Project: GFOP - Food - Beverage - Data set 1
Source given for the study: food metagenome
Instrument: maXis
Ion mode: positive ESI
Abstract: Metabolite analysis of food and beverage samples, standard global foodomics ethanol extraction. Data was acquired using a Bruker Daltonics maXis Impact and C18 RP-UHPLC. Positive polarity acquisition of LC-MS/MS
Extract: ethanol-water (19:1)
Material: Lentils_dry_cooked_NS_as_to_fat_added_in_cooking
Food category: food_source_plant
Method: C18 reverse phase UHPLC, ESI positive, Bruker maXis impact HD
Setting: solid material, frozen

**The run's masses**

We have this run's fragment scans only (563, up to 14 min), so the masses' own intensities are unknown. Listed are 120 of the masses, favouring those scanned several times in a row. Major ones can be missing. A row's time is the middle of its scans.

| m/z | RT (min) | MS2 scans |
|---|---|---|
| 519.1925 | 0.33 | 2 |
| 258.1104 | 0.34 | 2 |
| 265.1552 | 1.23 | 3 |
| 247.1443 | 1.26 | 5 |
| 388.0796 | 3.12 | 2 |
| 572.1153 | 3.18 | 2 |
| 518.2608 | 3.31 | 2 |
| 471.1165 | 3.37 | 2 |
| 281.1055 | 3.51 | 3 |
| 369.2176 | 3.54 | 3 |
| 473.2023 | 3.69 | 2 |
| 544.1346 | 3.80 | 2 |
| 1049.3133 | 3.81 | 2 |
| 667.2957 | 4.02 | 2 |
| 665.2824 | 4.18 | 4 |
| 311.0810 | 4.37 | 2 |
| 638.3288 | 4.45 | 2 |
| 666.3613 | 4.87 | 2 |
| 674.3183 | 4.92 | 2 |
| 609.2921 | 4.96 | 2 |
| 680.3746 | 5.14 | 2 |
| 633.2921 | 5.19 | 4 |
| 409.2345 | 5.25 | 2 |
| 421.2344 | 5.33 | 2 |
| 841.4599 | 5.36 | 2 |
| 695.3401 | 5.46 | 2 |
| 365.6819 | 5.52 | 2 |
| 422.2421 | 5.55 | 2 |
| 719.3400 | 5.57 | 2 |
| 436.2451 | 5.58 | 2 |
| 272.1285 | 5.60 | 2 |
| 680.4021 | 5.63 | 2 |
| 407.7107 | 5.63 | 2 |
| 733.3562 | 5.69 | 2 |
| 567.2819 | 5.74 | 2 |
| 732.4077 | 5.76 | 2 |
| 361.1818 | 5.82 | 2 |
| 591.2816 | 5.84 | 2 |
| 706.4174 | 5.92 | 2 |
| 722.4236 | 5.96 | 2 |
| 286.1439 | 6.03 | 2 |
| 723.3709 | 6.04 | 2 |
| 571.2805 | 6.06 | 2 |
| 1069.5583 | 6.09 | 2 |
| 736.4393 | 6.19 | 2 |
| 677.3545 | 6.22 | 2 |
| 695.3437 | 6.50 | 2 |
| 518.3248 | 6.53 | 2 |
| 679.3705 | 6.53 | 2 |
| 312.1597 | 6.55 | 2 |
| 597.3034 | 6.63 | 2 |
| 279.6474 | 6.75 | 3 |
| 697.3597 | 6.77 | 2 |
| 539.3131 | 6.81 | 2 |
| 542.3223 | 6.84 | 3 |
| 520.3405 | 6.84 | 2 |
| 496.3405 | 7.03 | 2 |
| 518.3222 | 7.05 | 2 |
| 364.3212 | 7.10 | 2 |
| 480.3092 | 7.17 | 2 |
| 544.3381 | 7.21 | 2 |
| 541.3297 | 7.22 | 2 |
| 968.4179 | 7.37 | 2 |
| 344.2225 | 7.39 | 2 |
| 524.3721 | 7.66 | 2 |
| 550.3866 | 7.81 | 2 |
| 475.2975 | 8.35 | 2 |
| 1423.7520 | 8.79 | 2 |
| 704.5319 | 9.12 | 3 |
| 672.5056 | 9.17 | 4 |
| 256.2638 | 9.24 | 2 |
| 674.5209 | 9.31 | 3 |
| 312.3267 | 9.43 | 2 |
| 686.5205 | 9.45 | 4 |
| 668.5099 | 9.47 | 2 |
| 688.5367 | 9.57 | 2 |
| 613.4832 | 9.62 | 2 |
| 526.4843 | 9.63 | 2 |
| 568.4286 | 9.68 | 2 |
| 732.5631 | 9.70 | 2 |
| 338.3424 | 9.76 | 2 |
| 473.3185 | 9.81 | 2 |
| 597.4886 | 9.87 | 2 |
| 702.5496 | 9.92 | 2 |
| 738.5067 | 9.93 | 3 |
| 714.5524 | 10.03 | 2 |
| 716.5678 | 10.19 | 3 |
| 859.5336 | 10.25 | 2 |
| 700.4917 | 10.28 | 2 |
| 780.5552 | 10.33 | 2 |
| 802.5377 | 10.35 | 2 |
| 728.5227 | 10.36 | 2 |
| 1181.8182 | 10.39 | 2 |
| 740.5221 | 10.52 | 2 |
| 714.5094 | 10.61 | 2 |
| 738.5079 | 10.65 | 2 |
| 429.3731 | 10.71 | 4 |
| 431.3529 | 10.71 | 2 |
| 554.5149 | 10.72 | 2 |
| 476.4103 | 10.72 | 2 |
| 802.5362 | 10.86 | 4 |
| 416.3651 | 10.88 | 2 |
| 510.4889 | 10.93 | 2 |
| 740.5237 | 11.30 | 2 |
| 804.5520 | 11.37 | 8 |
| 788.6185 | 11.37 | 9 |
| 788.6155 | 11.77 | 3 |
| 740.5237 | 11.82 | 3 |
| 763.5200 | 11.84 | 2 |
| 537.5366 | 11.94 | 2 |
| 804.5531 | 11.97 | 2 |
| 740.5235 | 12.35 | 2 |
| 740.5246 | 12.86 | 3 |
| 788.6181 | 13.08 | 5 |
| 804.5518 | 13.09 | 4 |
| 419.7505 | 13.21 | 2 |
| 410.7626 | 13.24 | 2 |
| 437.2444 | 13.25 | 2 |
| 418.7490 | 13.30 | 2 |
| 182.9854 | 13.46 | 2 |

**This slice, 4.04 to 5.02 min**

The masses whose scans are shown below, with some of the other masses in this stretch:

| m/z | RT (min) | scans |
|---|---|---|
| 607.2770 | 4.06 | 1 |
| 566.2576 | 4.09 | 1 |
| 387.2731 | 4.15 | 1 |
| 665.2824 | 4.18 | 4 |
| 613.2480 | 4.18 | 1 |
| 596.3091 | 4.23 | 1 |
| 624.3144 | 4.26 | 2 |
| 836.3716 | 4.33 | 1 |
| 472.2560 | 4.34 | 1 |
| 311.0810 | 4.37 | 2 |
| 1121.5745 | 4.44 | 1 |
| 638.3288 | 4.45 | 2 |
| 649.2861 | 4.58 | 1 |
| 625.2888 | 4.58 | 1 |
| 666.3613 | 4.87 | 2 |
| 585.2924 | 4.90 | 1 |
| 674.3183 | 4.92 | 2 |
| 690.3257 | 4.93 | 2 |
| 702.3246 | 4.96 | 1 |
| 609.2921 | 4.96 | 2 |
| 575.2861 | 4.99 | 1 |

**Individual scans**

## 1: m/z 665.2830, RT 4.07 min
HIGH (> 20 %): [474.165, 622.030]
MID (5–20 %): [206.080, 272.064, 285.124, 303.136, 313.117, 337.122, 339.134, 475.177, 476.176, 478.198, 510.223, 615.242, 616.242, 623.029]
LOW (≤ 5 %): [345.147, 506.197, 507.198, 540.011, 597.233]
Ion formula probably C34H41N4O10+. Some main peaks are unassigned, so the spectrum may be mixed.

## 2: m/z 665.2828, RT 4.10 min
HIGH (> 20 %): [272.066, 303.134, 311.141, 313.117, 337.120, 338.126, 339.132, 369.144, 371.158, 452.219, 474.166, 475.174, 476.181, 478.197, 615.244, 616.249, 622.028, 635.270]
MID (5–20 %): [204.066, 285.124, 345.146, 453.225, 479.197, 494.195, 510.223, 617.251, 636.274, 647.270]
Likely formula C34H40N4O10 ([M+H]+, ion C34H41N4O10+). A better scan would help confirm this.
Assigned peaks: m/z 647.270 C34H39N4O9+; m/z 635.270 C33H39N4O9+; m/z 615.244 C33H35N4O8+; m/z 510.223 C27H32N3O7+; m/z 478.197 C26H28N3O6+; m/z 476.181 C26H26N3O6+; m/z 475.174 C26H25N3O6+•; m/z 474.166 C26H24N3O6+; m/z 452.219 C25H30N3O5+; m/z 371.158 C17H25NO8+•; m/z 369.144 C20H21N2O5+; m/z 345.146 C18H21N2O5+; m/z 339.132 C16H21NO7+•; m/z 303.134 C16H19N2O4+; m/z 285.124 C16H17N2O3+; m/z 204.066 C11H10NO3+

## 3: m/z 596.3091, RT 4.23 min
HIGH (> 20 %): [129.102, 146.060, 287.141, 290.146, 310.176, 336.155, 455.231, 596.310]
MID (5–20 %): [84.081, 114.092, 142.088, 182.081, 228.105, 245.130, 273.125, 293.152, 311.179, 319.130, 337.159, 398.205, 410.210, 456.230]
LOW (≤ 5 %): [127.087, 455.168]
Likely formula C31H41N5O7 ([M+H]+, ion C31H42N5O7+). Likely class: Polypeptides. A better scan would help confirm this.
Assigned peaks: m/z 596.310 precursor; m/z 455.231 C24H31N4O5+; m/z 410.210 C25H30O5+•; m/z 319.130 C16H19N2O5+; m/z 310.176 C15H24N3O4+; m/z 293.152 C18H19N3O+•; m/z 290.146 C10H20N5O5+; m/z 182.081 C9H12NO3+; m/z 146.060 C9H8NO+; m/z 129.102 C6H13N2O+; m/z 127.087 C6H11N2O+; m/z 114.092 C6H12NO+; m/z 84.081 C5H10N+
Candidates for C31H41N5O7 [M+H]+, with the chance of each: 0.17 CC(C)C(NC(=O)C(N)Cc1ccccc1)C(=O)NC(CO)C(=O)N1CCCC1C(=O)NC(Cc1ccccc1)C(=O)O (in silico); 0.83 not listed

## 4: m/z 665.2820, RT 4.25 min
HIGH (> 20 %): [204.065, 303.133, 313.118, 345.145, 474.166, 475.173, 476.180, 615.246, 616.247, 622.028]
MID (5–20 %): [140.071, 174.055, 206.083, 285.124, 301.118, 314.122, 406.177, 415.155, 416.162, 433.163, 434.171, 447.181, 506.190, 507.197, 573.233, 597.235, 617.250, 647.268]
Ion formula probably C34H41N4O10+.
Assigned peaks: m/z 615.246 C33H35N4O8+; m/z 597.235 C33H33N4O7+; m/z 507.197 C24H31N2O10+; m/z 506.190 C24H30N2O10+•; m/z 476.180 C23H28N2O9+•; m/z 475.173 C23H27N2O9+; m/z 474.166 C26H24N3O6+; m/z 447.181 C27H27O6+; m/z 434.171 C24H24N3O5+; m/z 433.163 C21H25N2O8+; m/z 416.162 C24H22N3O4+; m/z 415.155 C26H23O5+; m/z 406.177 C23H24N3O4+; m/z 345.145 C18H21N2O5+; m/z 313.118 C17H17N2O4+; m/z 301.118 C16H17N2O4+; m/z 285.124 C16H17N2O3+; m/z 204.065 C9H8N4O2+•; m/z 174.055 C10H8NO2+; m/z 140.071 C7H10NO2+

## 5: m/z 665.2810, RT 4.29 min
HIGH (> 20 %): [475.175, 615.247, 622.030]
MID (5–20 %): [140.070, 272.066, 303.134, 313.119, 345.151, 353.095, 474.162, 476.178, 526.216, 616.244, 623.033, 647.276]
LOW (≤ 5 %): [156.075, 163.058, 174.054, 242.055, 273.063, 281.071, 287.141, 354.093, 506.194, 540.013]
Ion formula probably C34H41N4O10+. Some main peaks are unassigned, so the spectrum may be mixed.

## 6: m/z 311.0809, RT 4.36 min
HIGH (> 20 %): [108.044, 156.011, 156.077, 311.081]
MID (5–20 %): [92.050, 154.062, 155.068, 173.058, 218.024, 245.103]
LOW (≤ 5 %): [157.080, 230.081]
Likely Sulfadimethoxine, COc1cc(NS(=O)(=O)c2ccc(N)cc2)nc(OC)n1 (C12H14N4O4S, [M+H]+). Likely class: Benzene and substituted derivatives.
Assigned peaks: m/z 311.081 precursor; m/z 245.103 C12H13N4O2+; m/z 218.024 C6H8N3O4S+; m/z 156.077 C6H10N3O2+; m/z 154.062 C6H8N3O2+; m/z 108.044 C6H6NO+; m/z 92.050 C6H6N+
Candidates for C12H14N4O4S [M+H]+, with the chance of each: 0.79 Sulfadimethoxine, COc1cc(NS(=O)(=O)c2ccc(N)cc2)nc(OC)n1; 0.09 sulphamoprine, COc1cc(OC)nc(NS(=O)(=O)c2ccc(N)cc2)n1; 0.05 Sulfadoxine, COc1ncnc(NS(=O)(=O)c2ccc(N)cc2)c1OC; 0.07 not listed

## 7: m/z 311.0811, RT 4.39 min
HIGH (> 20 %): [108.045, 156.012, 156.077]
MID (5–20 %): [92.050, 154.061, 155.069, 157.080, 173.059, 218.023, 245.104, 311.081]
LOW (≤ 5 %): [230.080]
Likely Sulfadimethoxine, COc1cc(NS(=O)(=O)c2ccc(N)cc2)nc(OC)n1 (C12H14N4O4S, [M+H]+). Likely class: Benzene and substituted derivatives.
Assigned peaks: m/z 311.081 precursor; m/z 245.104 C12H13N4O2+; m/z 218.023 C6H8N3O4S+; m/z 156.077 C6H10N3O2+; m/z 156.012 C6H6NO2S+; m/z 154.061 C6H8N3O2+; m/z 108.045 C6H6NO+; m/z 92.050 C6H6N+
Candidates for C12H14N4O4S [M+H]+, with the chance of each: 0.79 Sulfadimethoxine, COc1cc(NS(=O)(=O)c2ccc(N)cc2)nc(OC)n1; 0.09 sulphamoprine, COc1cc(OC)nc(NS(=O)(=O)c2ccc(N)cc2)n1; 0.05 Sulfadoxine, COc1ncnc(NS(=O)(=O)c2ccc(N)cc2)c1OC; 0.07 not listed

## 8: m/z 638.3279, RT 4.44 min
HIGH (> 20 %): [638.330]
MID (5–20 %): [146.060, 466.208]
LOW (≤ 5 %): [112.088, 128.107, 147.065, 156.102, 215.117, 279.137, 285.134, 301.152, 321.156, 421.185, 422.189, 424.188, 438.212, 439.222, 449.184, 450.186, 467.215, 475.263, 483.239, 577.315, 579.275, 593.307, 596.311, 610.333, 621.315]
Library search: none. No formula scored well. Mass differences fit CO to 610.333, CH3NO to 593.307. Fragments with one fitting formula: 156.102 C8H14NO2+, 128.107 C7H14NO+.

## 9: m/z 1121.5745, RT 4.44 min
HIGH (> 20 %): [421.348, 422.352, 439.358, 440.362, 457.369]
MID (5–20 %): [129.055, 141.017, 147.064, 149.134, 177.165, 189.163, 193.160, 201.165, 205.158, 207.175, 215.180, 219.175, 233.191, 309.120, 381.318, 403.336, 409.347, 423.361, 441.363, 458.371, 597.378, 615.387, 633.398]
Tentatively CC1OC(OC2C(OC3C(OC4CCC5(C)C(CCC6(C)C5CC=C5C7CC(C)(C)C(O)C(OC8OC(CO)C(O)C(O)C8O)C7(C)CCC56C)C4(C)CO)OC(C(=O)O)C(O)C3O)OC(CO)C(O)C2O)C(O)C(O)C1O or a related isomer (C54H88O24, [M+H]+). Likely class: Prenol lipids.
Assigned peaks: m/z 457.369 C30H49O3+; m/z 439.358 C30H47O2+; m/z 421.348 C30H45O+; m/z 409.347 C29H45O+; m/z 403.336 C30H43+; m/z 219.175 C15H23O+; m/z 215.180 C16H23+; m/z 207.175 C14H23O+; m/z 205.158 C14H21O+; m/z 201.165 C15H21+; m/z 193.160 C13H21O+; m/z 189.163 C14H21+; m/z 129.055 C6H9O3+

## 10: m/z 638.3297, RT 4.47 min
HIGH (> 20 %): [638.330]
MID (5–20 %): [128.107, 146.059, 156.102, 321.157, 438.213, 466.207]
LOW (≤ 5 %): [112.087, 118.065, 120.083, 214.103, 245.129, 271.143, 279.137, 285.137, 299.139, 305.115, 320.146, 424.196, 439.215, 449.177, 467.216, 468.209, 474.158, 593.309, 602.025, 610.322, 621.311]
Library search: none. No formula scored well. Mass differences fit CH3NO to 593.309. Fragments with one fitting formula: 156.102 C8H14NO2+, 128.107 C7H14NO+, 118.065 C8H8N+, 112.087 C5H10N3+.

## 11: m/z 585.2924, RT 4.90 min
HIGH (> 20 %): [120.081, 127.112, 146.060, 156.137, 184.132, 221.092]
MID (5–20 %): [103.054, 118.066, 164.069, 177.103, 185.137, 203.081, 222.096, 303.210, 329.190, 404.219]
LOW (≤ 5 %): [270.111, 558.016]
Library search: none. No formula scored well. Fragments with one fitting formula: 127.112 C8H15O+, 120.081 C8H10N+, 118.066 C8H8N+, 103.054 C8H7+. Possible markers: 120.081 (phenylalanine immonium).

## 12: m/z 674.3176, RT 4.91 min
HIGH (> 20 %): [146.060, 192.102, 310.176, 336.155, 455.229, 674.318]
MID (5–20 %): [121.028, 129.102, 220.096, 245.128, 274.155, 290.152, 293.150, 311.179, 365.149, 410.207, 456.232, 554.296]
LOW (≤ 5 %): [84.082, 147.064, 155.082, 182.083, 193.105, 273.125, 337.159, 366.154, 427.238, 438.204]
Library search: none. No formula scored well. Fragments with one fitting formula: 155.082 C7H11N2O2+, 129.102 C6H13N2O+.

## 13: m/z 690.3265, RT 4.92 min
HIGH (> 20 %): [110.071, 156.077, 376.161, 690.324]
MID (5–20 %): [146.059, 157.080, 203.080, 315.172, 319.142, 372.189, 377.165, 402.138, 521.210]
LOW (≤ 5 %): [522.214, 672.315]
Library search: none. No formula scored well. Fragments with one fitting formula: 156.077 C6H10N3O2+, 110.071 C5H8N3+. Possible markers: 110.071 (histidine immonium).

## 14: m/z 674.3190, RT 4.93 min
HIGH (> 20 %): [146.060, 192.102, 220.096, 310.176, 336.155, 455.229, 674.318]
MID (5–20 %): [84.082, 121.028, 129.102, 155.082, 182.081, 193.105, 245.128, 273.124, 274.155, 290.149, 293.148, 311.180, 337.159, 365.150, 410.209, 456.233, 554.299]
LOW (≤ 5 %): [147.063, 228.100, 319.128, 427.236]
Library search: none. Ranked ion formulas (unconfirmed): C37H48N5O3S2+, score 0.11. Fragments with one fitting formula: 155.082 C7H11N2O2+, 146.060 C9H8NO+, 129.102 C6H13N2O+.

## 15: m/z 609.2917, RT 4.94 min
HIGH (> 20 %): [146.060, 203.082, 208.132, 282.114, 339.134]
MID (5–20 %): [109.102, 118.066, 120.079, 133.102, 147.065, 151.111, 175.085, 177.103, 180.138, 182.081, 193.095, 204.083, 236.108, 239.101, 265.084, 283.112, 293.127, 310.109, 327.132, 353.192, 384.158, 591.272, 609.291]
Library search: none. No formula scored well. Fragments with one fitting formula: 109.102 C8H13+.

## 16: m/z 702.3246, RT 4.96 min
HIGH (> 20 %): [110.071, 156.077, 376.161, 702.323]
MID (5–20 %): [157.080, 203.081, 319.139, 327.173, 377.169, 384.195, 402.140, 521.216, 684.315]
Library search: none. No formula scored well. Fragments with one fitting formula: 156.077 C6H10N3O2+, 110.071 C5H8N3+. Possible markers: 110.071 (histidine immonium).

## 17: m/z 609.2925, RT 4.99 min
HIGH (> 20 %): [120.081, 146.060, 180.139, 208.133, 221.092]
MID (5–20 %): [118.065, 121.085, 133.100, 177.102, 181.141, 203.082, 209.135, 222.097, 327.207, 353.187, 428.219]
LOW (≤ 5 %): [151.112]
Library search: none. Ranked ion formulas (unconfirmed): C32H41N4O8+, score 0.09. Fragments with one fitting formula: 120.081 C8H10N+, 118.065 C8H8N+. Possible markers: 120.081 (phenylalanine immonium).

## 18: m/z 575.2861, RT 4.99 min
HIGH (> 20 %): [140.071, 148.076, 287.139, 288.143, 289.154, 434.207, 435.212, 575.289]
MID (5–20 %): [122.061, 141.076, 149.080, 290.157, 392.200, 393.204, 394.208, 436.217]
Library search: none. No formula scored well. Fragments with one fitting formula: 148.076 C9H10NO+, 140.071 C7H10NO2+, 122.061 C7H8NO+.

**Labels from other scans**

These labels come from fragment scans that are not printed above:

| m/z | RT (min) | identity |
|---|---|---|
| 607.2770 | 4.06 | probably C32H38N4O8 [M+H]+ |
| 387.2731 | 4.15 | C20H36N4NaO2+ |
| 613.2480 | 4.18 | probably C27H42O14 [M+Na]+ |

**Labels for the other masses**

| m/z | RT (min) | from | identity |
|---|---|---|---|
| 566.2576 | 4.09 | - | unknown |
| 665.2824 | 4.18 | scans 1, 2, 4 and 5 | probably C34H40N4O10 [M+H]+ |
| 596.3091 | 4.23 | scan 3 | probably C31H41N5O7 [M+H]+ |
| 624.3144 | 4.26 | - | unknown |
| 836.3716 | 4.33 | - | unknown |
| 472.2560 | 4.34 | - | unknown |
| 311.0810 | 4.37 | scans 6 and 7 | likely Sulfadimethoxine, C12H14N4O4S [M+H]+, often an added standard |
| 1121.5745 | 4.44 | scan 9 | tentatively CC1OC(OC2C(OC3C(OC4CCC5(C)C(CCC6(C)C5CC=C5C7CC(C)(C)C(O)C(OC8OC(CO)C(O)C(O)C8O)C7(C)CCC56C)C4(C)CO)OC(C(=O)O)C(O)C3O)OC(CO)C(O)C2O)C(O)C(O)C1O or an isomer, C54H88O24 [M+H]+ |
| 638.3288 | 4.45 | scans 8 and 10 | unknown |
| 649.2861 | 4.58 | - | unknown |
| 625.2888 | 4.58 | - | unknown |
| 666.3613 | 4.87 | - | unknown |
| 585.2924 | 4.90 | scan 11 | unknown |
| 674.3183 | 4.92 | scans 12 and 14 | unknown |
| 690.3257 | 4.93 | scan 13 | unknown |
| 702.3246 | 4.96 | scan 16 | unknown |
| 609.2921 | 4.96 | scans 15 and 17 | unknown |
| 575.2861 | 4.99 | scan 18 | unknown |